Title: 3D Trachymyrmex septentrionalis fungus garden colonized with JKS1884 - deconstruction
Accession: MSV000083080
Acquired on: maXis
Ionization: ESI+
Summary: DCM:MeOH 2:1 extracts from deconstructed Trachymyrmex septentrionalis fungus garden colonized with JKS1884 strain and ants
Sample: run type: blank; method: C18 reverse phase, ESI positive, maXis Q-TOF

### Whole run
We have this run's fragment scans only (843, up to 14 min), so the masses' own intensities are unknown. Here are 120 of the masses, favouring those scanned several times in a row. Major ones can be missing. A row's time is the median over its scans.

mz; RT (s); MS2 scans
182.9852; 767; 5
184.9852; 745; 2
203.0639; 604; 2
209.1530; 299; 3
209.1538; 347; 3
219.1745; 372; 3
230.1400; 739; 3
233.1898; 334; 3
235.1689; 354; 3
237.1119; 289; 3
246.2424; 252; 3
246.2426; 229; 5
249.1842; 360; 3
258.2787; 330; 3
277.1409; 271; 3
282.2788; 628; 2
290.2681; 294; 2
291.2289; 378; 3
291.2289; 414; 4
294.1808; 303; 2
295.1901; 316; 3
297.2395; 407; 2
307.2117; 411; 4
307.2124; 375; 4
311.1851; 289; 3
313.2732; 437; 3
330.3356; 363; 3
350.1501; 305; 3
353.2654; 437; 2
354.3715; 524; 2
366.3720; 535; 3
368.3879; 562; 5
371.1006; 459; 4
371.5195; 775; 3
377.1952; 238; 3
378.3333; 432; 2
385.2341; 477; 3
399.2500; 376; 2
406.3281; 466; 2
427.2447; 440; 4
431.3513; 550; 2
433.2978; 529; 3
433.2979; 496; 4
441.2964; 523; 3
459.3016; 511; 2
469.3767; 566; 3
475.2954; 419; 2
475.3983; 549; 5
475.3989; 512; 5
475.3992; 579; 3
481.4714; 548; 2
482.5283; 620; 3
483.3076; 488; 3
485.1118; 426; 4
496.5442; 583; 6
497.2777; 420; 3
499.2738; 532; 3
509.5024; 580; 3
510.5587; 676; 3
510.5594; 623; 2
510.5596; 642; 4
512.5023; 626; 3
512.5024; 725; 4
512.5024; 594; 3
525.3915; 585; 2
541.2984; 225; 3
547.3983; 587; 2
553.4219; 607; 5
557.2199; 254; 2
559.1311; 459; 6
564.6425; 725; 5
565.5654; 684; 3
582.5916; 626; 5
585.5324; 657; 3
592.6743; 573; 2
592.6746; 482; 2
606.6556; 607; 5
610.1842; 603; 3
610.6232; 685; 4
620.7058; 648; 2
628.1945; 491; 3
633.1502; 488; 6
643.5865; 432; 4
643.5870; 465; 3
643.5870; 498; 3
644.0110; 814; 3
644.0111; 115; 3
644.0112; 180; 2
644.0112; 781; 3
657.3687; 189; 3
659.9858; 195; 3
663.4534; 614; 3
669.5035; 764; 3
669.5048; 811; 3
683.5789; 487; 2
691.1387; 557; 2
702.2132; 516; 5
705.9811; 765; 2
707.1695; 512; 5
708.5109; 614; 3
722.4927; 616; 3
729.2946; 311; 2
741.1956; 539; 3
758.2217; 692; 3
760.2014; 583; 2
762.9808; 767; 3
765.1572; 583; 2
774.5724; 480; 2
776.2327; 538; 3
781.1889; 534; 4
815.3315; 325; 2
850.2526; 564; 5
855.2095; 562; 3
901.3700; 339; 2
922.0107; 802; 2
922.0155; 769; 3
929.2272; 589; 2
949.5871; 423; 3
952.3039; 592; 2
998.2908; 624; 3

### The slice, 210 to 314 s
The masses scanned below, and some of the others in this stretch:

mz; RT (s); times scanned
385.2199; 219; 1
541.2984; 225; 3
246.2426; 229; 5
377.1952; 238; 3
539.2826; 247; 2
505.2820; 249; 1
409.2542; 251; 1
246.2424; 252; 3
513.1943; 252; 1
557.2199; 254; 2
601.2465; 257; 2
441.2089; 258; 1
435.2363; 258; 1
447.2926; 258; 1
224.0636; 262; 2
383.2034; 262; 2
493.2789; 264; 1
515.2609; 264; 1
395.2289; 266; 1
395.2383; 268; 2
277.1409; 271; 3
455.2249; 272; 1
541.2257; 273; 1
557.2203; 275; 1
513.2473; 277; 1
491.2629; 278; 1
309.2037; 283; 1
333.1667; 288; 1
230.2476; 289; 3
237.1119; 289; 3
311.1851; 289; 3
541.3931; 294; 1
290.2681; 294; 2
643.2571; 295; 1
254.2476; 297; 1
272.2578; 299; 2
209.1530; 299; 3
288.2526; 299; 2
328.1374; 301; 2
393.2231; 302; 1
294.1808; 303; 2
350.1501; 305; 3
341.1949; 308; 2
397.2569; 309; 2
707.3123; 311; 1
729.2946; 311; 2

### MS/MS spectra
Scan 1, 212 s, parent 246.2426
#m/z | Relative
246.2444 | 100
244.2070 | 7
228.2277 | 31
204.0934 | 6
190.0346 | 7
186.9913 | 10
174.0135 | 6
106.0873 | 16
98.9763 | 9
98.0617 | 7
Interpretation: Likely formula C14H31NO2 ([M+H]+, ion C14H32NO2+).

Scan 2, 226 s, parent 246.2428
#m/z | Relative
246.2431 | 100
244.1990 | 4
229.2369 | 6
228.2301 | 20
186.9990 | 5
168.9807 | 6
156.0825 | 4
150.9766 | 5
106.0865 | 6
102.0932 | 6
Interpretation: Tentative composition C14H32NO2+.

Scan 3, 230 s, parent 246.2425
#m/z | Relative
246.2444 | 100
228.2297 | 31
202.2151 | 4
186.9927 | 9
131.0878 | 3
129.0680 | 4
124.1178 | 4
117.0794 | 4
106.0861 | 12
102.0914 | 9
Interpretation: Tentative composition C14H32NO2+.

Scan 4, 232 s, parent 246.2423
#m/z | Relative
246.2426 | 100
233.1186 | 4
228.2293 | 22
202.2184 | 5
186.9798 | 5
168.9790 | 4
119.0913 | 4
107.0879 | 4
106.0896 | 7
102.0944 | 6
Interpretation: Tentative composition C14H32NO2+.

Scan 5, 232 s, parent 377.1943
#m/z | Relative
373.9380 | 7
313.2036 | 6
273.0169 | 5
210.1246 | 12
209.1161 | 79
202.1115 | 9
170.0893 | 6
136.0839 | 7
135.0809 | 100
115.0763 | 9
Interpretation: Likely Bisphenol A bis(2,3-dihydroxypropyl) ether, CC(C)(c1ccc(OCC(O)CO)cc1)c1ccc(OCC(O)CO)cc1 (C21H28O6, [M+H]+). (p = 0.83). Likely class: Benzene and substituted derivatives.
Structure candidates for C21H28O6 [M+H]+, most likely first: Bisphenol A bis(2,3-dihydroxypropyl) ether, CC(C)(c1ccc(OCC(O)CO)cc1)c1ccc(OCC(O)CO)cc1, p=0.83 | none of these, p=0.17
Annotated peaks: m/z 115.0763 C6H11O2+ | m/z 135.0809 C9H11O+ | m/z 210.1246 C12H18O3+•

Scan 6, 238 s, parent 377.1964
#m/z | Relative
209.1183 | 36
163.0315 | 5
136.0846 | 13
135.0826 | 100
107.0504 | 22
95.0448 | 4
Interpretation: Tentative composition C21H29O6+. A better scan would help confirm this. Some main peaks are unassigned, so the spectrum may be mixed.

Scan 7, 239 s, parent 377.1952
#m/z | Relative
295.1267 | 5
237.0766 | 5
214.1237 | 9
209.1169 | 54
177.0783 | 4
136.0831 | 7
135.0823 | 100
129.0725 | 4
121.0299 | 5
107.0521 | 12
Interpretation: Tentative composition C21H29O6+. A better scan would help confirm this. Some main peaks are unassigned, so the spectrum may be mixed.

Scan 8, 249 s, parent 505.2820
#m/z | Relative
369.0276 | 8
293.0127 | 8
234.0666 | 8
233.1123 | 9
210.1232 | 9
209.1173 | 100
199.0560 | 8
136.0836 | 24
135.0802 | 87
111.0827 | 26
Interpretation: No confident match or formula.

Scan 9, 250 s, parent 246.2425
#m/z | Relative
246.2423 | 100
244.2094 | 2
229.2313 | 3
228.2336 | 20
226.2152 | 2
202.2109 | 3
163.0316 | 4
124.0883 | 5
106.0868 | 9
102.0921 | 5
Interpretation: Composition C14H32NO2+; not identified further. (p = 0.99).
Annotated peaks: m/z 102.0921 C5H12NO+ | m/z 106.0868 C4H12NO2+ | m/z 228.2336 C14H30NO+ loss of H2O | m/z 246.2423 C14H32NO2+ (precursor)

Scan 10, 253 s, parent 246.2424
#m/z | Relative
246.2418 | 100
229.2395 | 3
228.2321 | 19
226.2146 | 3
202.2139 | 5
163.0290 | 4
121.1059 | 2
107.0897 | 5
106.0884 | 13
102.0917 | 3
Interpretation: Composition C14H32NO2+; not identified further.

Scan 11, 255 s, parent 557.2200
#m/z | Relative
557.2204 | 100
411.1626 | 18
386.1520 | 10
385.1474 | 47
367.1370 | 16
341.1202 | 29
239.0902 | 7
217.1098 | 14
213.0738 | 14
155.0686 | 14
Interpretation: Likely formula C24H38O13 ([M+Na]+, ion C24H38NaO13+). (p = 0.95). Likely class: Carboxylic acids and derivatives.
Structure candidates for C24H38O13 [M+Na]+, most likely first: O=C(O)CCCCC(=O)OCCOC(=O)CCCCC(=O)OCCOC(=O)CCCCC(=O)OCCO (in silico), p=0.17 | none of these, p=0.83
Annotated peaks: m/z 155.0686 C6H12NaO3+ | m/z 213.0738 C8H14NaO5+ | m/z 239.0902 C10H16NaO5+ | m/z 341.1202 C14H22NaO8+ | m/z 367.1370 C16H24NaO8+ | m/z 385.1474 C16H26NaO9+ | m/z 411.1626 C18H28NaO9+ | m/z 557.2204 C24H38NaO13+ (precursor)

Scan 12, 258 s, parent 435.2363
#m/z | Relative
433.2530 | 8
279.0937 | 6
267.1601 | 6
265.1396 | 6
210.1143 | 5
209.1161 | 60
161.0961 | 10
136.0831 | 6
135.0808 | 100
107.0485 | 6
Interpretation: Likely CC(O)COCC(O)COc1ccc(C(C)(C)c2ccc(OCC(O)CO)cc2)cc1 (C24H34O7, [M+H]+). (p = 0.72). Likely class: Benzene and substituted derivatives.
Structure candidates for C24H34O7 [M+H]+, most likely first: CC(O)COCC(O)COc1ccc(C(C)(C)c2ccc(OCC(O)CO)cc2)cc1, p=0.72 | none of these, p=0.28
Annotated peaks: m/z 107.0485 C7H7O+ | m/z 135.0808 C9H11O+ | m/z 161.0961 C11H13O+ | m/z 267.1601 C15H23O4+

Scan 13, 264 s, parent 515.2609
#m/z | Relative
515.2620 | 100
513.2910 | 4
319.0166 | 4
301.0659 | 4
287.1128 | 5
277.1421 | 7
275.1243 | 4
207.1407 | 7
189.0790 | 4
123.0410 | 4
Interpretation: Composition C27H40NaO8+; not identified further. Another ion of the same compound would help confirm this.

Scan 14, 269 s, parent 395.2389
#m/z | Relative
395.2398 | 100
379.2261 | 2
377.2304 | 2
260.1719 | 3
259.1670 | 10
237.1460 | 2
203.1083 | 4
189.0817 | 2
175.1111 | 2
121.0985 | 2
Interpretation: Losses from the precursor: H2O to 377.2304.

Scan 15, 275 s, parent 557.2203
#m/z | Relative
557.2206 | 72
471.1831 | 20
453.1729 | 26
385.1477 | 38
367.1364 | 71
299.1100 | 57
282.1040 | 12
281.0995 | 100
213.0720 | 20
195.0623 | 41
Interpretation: Likely CC(O)CC(=O)OC(C)CC(=O)OC(C)CC(=O)OC(C)CC(=O)OC(C)CC(=O)OC(C)CC(=O)O (C24H38O13, [M+Na]+). (p = 0.79). Likely class: Carboxylic acids and derivatives.
Structure candidates for C24H38O13 [M+Na]+, most likely first: CC(O)CC(=O)OC(C)CC(=O)OC(C)CC(=O)OC(C)CC(=O)OC(C)CC(=O)OC(C)CC(=O)O, p=0.79 | none of these, p=0.21
Annotated peaks: m/z 195.0623 C8H12NaO4+ | m/z 281.0995 C12H18NaO6+ | m/z 299.1100 C12H20NaO7+ | m/z 367.1364 C16H24NaO8+ | m/z 385.1477 C16H26NaO9+ | m/z 453.1729 C20H30NaO10+ | m/z 471.1831 C20H32NaO11+ loss of C4H6O2 | m/z 557.2206 C24H38NaO13+ (precursor)

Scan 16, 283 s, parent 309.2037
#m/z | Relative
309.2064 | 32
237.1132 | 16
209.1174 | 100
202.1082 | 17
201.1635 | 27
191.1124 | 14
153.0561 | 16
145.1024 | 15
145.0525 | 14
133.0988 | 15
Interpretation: Tentative formulas, best first: C18H29O4+ 0.12.

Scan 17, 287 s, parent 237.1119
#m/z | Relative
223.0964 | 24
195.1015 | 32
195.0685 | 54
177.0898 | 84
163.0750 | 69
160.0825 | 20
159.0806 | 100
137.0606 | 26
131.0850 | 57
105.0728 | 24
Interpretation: Likely formula C13H16O4 ([M+H]+, ion C13H17O4+). (p = 0.87).
Annotated peaks: m/z 131.0850 C10H11+ | m/z 137.0606 C8H9O2+ | m/z 159.0806 C11H11O+ loss of C2H6O3 | m/z 163.0750 C10H11O2+ loss of C3H6O2 | m/z 195.1015 C11H15O3+ loss of C2H2O | m/z 223.0964 C12H15O4+ loss of CH2

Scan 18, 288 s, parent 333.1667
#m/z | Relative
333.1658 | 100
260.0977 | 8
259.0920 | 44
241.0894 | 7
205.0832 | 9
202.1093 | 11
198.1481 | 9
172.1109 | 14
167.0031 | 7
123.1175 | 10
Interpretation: Composition C17H26NaO5+; not identified further. Another ion of the same compound would help confirm this.

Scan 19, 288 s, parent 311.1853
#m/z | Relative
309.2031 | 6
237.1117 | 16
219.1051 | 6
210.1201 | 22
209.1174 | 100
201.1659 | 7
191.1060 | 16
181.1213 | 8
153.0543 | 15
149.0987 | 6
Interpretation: Tentative composition C17H27O5+. The call may need more than this one scan. (p = 0.64).
Annotated peaks: m/z 153.0543 C8H9O3+ | m/z 191.1060 C12H15O2+ | m/z 209.1174 C12H17O3+ | m/z 237.1117 C13H17O4+ loss of C4H10O

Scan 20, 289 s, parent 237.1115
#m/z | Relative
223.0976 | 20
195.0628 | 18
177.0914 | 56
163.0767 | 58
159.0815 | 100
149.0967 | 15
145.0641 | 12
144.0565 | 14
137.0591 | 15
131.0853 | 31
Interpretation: Likely formula C13H16O4 ([M+H]+, ion C13H17O4+). (p = 0.88).
Annotated peaks: m/z 131.0853 C10H11+ | m/z 137.0591 C8H9O2+ | m/z 144.0565 C10H8O+• | m/z 145.0641 C10H9O+ loss of C3H8O3 | m/z 149.0967 C10H13O+ loss of C3H4O3 | m/z 159.0815 C11H11O+ loss of C2H6O3 | m/z 177.0914 C11H13O2+ loss of C2H4O2 | m/z 223.0976 C12H15O4+ loss of CH2

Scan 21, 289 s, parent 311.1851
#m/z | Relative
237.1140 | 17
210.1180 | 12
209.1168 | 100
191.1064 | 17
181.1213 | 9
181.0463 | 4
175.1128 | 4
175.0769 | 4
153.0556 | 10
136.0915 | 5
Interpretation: Tentative formulas, best first: C17H27O5+ 0.58. If right, neutral C17H26O5, [M+H]+. Under C17H27O5+: fragment formulas: 209.1168 C12H17O3+, 191.1064 C12H15O2+, 175.1128 C12H15O+, 153.0556 C8H9O3+.

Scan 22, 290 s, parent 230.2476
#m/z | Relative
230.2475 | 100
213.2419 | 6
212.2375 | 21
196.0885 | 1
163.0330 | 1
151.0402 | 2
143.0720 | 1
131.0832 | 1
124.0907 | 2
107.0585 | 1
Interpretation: Likely formula C14H31NO ([M+H]+, ion C14H32NO+). (p = 0.71).
Annotated peaks: m/z 212.2375 C14H30N+ loss of H2O | m/z 230.2475 C14H32NO+ (precursor)

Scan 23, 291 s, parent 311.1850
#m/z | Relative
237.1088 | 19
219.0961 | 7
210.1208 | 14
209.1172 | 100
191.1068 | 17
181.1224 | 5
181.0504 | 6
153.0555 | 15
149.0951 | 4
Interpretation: Likely formula C17H26O5 ([M+H]+, ion C17H27O5+). (p = 0.87).
Annotated peaks: m/z 153.0555 C8H9O3+ | m/z 181.0504 C9H9O4+ | m/z 181.1224 C11H17O2+ | m/z 191.1068 C12H15O2+ | m/z 209.1172 C12H17O3+

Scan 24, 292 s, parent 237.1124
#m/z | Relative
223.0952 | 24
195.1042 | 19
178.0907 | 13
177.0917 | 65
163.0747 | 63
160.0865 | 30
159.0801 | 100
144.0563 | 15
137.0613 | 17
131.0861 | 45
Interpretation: Tentative composition C13H17O4+. Possibly formed in the source. (p = 0.82).
Annotated peaks: m/z 131.0861 C10H11+ | m/z 144.0563 C10H8O+• | m/z 159.0801 C11H11O+ loss of C2H6O3 | m/z 163.0747 C10H11O2+ loss of C3H6O2 | m/z 177.0917 C11H13O2+ loss of C2H4O2

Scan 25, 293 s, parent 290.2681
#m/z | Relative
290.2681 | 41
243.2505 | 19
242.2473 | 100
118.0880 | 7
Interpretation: Likely formula C16H35NO3 ([M+H]+, ion C16H36NO3+). (p = 0.80). Likely class: Organonitrogen compounds.
Structure candidates for C16H35NO3 [M+H]+, most likely first: N,N-bis(2-hydroxyethyl)dodecan-1-amine oxide, CCCCCCCCCCCC[N+]([O-])(CCO)CCO, p=0.46 | none of these, p=0.54
Annotated peaks: m/z 242.2473 C15H32NO+ loss of CH4O2 | m/z 290.2681 C16H36NO3+ (precursor)

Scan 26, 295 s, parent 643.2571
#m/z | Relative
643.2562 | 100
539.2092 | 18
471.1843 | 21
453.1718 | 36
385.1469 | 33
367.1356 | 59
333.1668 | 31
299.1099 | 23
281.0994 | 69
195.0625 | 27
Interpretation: Likely CC(O)CC(=O)OC(C)CC(=O)OC(C)CC(=O)OC(C)CC(=O)OC(C)CC(=O)OC(C)CC(=O)OC(C)CC(=O)O (C28H44O15, [M+Na]+). (p = 0.78). Likely class: Carboxylic acids and derivatives.
Structure candidates for C28H44O15 [M+Na]+, most likely first: CC(O)CC(=O)OC(C)CC(=O)OC(C)CC(=O)OC(C)CC(=O)OC(C)CC(=O)OC(C)CC(=O)OC(C)CC(=O)O, p=0.78 | none of these, p=0.22
Annotated peaks: m/z 195.0625 C8H12NaO4+ | m/z 281.0994 C12H18NaO6+ | m/z 299.1099 C12H20NaO7+ | m/z 333.1668 C17H26NaO5+ | m/z 367.1356 C16H24NaO8+ | m/z 385.1469 C16H26NaO9+ | m/z 453.1718 C20H30NaO10+ | m/z 539.2092 C24H36NaO12+ | m/z 643.2562 C28H44NaO15+ (precursor)

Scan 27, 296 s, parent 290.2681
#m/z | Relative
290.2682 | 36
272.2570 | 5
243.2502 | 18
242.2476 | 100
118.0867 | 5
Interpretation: Likely formula C16H35NO3 ([M+H]+, ion C16H36NO3+). (p = 0.80). Likely class: Organonitrogen compounds.
Structure candidates for C16H35NO3 [M+H]+, most likely first: N,N-bis(2-hydroxyethyl)dodecan-1-amine oxide, CCCCCCCCCCCC[N+]([O-])(CCO)CCO, p=0.46 | none of these, p=0.54
Annotated peaks: m/z 118.0867 C5H12NO2+ | m/z 242.2476 C15H32NO+ loss of CH4O2 | m/z 290.2682 C16H36NO3+ (precursor)

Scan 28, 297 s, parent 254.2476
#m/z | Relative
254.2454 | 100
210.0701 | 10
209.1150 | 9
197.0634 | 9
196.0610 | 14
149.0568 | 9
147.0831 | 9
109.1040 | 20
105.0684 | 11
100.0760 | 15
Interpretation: Fragments with one fitting formula: 100.0760 C5H10NO+.

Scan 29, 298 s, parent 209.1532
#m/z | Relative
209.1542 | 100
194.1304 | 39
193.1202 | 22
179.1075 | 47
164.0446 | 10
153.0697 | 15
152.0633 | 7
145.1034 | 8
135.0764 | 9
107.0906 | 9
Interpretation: Composition C13H21O2+; not identified further.

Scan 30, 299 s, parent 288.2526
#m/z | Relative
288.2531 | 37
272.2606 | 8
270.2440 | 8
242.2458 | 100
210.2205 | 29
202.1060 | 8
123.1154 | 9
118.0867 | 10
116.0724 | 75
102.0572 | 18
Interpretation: Likely formula C16H33NO3 ([M+H]+, ion C16H34NO3+).

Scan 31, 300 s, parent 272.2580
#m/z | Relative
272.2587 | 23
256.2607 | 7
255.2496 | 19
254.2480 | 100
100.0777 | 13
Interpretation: Likely formula C16H33NO2 ([M+H]+, ion C16H34NO2+). (p = 0.80).
Structure candidates for C16H33NO2 [M+H]+, most likely first: CCCCCCCCCCCCN1CCOC(O)C1 (in silico), p=0.11 | none of these, p=0.89
Annotated peaks: m/z 254.2480 C16H32NO+ loss of H2O | m/z 272.2587 C16H34NO2+ (precursor)

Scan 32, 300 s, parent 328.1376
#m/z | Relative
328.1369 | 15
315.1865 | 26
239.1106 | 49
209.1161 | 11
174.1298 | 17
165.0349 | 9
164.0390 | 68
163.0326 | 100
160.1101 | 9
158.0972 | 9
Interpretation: Fragments with one fitting formula: 158.0972 C11H12N+.

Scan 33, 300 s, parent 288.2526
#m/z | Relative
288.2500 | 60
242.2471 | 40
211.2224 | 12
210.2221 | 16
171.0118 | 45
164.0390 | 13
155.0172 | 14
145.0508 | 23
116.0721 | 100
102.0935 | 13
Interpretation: Losses from the precursor: CH2O2 to 242.2471.

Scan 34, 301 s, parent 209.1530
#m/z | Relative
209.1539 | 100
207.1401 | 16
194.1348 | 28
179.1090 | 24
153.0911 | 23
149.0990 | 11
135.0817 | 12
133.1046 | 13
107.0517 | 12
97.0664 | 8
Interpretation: Tentative composition C13H21O2+.

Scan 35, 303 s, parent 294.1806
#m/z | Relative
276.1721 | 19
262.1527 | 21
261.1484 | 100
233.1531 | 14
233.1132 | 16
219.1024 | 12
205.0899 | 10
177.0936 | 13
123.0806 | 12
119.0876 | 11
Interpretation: Tentative formulas, best first: C15H24N3O3+ 0.86. If right, neutral C15H23N3O3, [M+H]+. Under C15H24N3O3+: peaks explained: 276.1721 C15H22N3O2+, 219.1024 C13H15O3+, 123.0806 C8H11O+. Losses from the precursor: H2O to 276.1721.

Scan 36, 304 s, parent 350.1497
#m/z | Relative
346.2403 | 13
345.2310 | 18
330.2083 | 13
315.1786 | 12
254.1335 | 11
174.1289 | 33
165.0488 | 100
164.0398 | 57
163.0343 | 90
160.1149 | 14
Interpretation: Fragments with one fitting formula: 174.1289 C12H16N+.

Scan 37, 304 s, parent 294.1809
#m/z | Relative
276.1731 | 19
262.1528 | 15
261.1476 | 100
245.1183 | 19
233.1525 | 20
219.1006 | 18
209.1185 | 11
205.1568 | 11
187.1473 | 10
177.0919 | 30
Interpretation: Tentative formulas, best first: C15H24N3O3+ 0.79. If right, neutral C15H23N3O3, [M+H]+. Under C15H24N3O3+: fragment formulas: 209.1185 C12H17O3+, 177.0919 C11H13O2+.

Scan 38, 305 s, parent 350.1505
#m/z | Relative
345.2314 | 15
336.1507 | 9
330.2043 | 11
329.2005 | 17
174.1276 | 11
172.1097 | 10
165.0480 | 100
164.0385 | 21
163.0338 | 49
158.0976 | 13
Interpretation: Fragments with one fitting formula: 174.1276 C12H16N+, 158.0976 C11H12N+.

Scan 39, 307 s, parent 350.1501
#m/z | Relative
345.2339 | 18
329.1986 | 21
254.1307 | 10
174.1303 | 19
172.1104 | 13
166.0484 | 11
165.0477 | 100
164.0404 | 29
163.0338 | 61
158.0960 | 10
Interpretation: Fragments with one fitting formula: 158.0960 C11H12N+.

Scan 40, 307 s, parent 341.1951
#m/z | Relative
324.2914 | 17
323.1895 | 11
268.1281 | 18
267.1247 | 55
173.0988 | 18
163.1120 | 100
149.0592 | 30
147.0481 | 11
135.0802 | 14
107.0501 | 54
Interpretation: Fragments with one fitting formula: 107.0501 C7H7O+.

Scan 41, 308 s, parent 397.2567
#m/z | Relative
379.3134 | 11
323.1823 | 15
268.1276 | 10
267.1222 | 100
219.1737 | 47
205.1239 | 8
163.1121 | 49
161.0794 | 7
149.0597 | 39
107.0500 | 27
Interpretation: [M+H]+ of C22H36O6; best candidate, uncertain: CC(C)(C)c1cc(CCC(=O)OCC(CO)(CO)CO)cc(C(C)(C)C)c1O. (p = 0.68).
Structure candidates for C22H36O6 [M+H]+, most likely first: CC(C)(C)c1cc(CCC(=O)OCC(CO)(CO)CO)cc(C(C)(C)C)c1O, p=0.68 | CC(C)(C)c1cc(CCC(=O)C(O)C(CO)(CO)CO)cc(C(C)(C)C)c1O, p=0.03 | none of these, p=0.29
Annotated peaks: m/z 107.0500 C7H7O+ | m/z 149.0597 C9H9O2+ | m/z 163.1121 C11H15O+ | m/z 205.1239 C13H17O2+ | m/z 219.1737 C15H23O+ | m/z 267.1222 C14H19O5+

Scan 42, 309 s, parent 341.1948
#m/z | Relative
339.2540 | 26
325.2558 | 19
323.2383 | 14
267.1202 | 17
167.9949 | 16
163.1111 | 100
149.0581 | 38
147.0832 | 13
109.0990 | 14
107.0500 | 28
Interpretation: Fragments with one fitting formula: 107.0500 C7H7O+.

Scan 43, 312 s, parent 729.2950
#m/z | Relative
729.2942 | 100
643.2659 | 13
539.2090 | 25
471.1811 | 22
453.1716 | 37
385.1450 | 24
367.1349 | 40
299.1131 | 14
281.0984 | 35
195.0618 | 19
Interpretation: Likely formula C32H50O17 ([M+Na]+, ion C32H50NaO17+). (p = 0.97). Likely class: Carboxylic acids and derivatives.
Structure candidates for C32H50O17 [M+Na]+, most likely first: CC(O)CC(=O)OC(C)CC(=O)OC(C)CC(=O)OC(C)CC(=O)OC(C)CC(=O)OC(C)CC(=O)OC(C)CC(=O)OC(C)CC(=O)O (in silico), p=0.23 | none of these, p=0.77
Annotated peaks: m/z 281.0984 C12H18NaO6+ | m/z 299.1131 C14H19O7+ | m/z 385.1450 C25H21O4+ | m/z 453.1716 C20H30NaO10+ | m/z 539.2090 C24H36NaO12+ | m/z 729.2942 C32H50NaO17+ (precursor)

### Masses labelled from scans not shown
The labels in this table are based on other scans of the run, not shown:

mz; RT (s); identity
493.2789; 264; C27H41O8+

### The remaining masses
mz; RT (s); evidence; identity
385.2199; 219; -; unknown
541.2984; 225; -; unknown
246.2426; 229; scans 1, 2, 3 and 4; probably C14H31NO2 [M+H]+
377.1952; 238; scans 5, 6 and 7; likely Bisphenol A bis(2,3-dihydroxypropyl) ether, C21H28O6 [M+H]+, usually a lab contaminant
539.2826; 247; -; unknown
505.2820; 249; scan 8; unknown
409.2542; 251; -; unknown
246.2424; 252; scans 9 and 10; C14H32NO2+
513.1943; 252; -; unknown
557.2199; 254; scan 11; probably C24H38O13 [M+Na]+
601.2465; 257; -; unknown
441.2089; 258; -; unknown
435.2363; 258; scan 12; likely CC(O)COCC(O)COc1ccc(C(C)(C)c2ccc(OCC(O)CO)cc2)cc1, C24H34O7 [M+H]+, usually a lab contaminant
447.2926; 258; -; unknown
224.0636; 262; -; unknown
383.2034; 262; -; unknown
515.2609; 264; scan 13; probably C27H40NaO8+
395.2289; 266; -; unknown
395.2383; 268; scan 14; unknown
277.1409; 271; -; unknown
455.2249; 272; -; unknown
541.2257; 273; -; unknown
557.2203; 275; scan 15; likely CC(O)CC(=O)OC(C)CC(=O)OC(C)CC(=O)OC(C)CC(=O)OC(C)CC(=O)OC(C)CC(=O)O, C24H38O13 [M+Na]+, usually a lab contaminant
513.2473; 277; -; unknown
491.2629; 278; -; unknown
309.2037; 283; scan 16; unknown
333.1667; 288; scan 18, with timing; probably [M+Na]+ of the molecule that gives 311.1851 (C17H26O5)
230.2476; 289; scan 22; probably C14H31NO [M+H]+
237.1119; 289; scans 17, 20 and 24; probably C13H16O4 [M+H]+
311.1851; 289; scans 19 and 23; probably C17H26O5 [M+H]+
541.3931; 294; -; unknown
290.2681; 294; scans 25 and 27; probably C16H35NO3 [M+H]+
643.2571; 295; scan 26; likely CC(O)CC(=O)OC(C)CC(=O)OC(C)CC(=O)OC(C)CC(=O)OC(C)CC(=O)OC(C)CC(=O)OC(C)CC(=O)O, C28H44O15 [M+Na]+, usually a lab contaminant
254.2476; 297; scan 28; unknown
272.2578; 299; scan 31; probably C16H33NO2 [M+H]+
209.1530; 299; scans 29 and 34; probably C13H21O2+
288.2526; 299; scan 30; probably C16H33NO3 [M+H]+
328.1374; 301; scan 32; unknown
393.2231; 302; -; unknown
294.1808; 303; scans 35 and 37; unknown
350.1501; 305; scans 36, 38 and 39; unknown
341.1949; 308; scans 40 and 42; unknown
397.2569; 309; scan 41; tentatively CC(C)(C)c1cc(CCC(=O)OCC(CO)(CO)CO)cc(C(C)(C)C)c1O, C22H36O6 [M+H]+, usually a lab contaminant
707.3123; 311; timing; probably [M+H]+ of the molecule that gives 729.2946 (C32H50O17)
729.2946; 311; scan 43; probably C32H50O17 [M+Na]+

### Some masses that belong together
- At 289 s, 2 masses probably come from one molecule, C17H26O5: 311.1851 [M+H]+ and 333.1667 [M+Na]+.
- At 311 s, 2 masses probably come from one molecule, C32H50O17: 729.2946 [M+Na]+ and 707.3123 [M+H]+.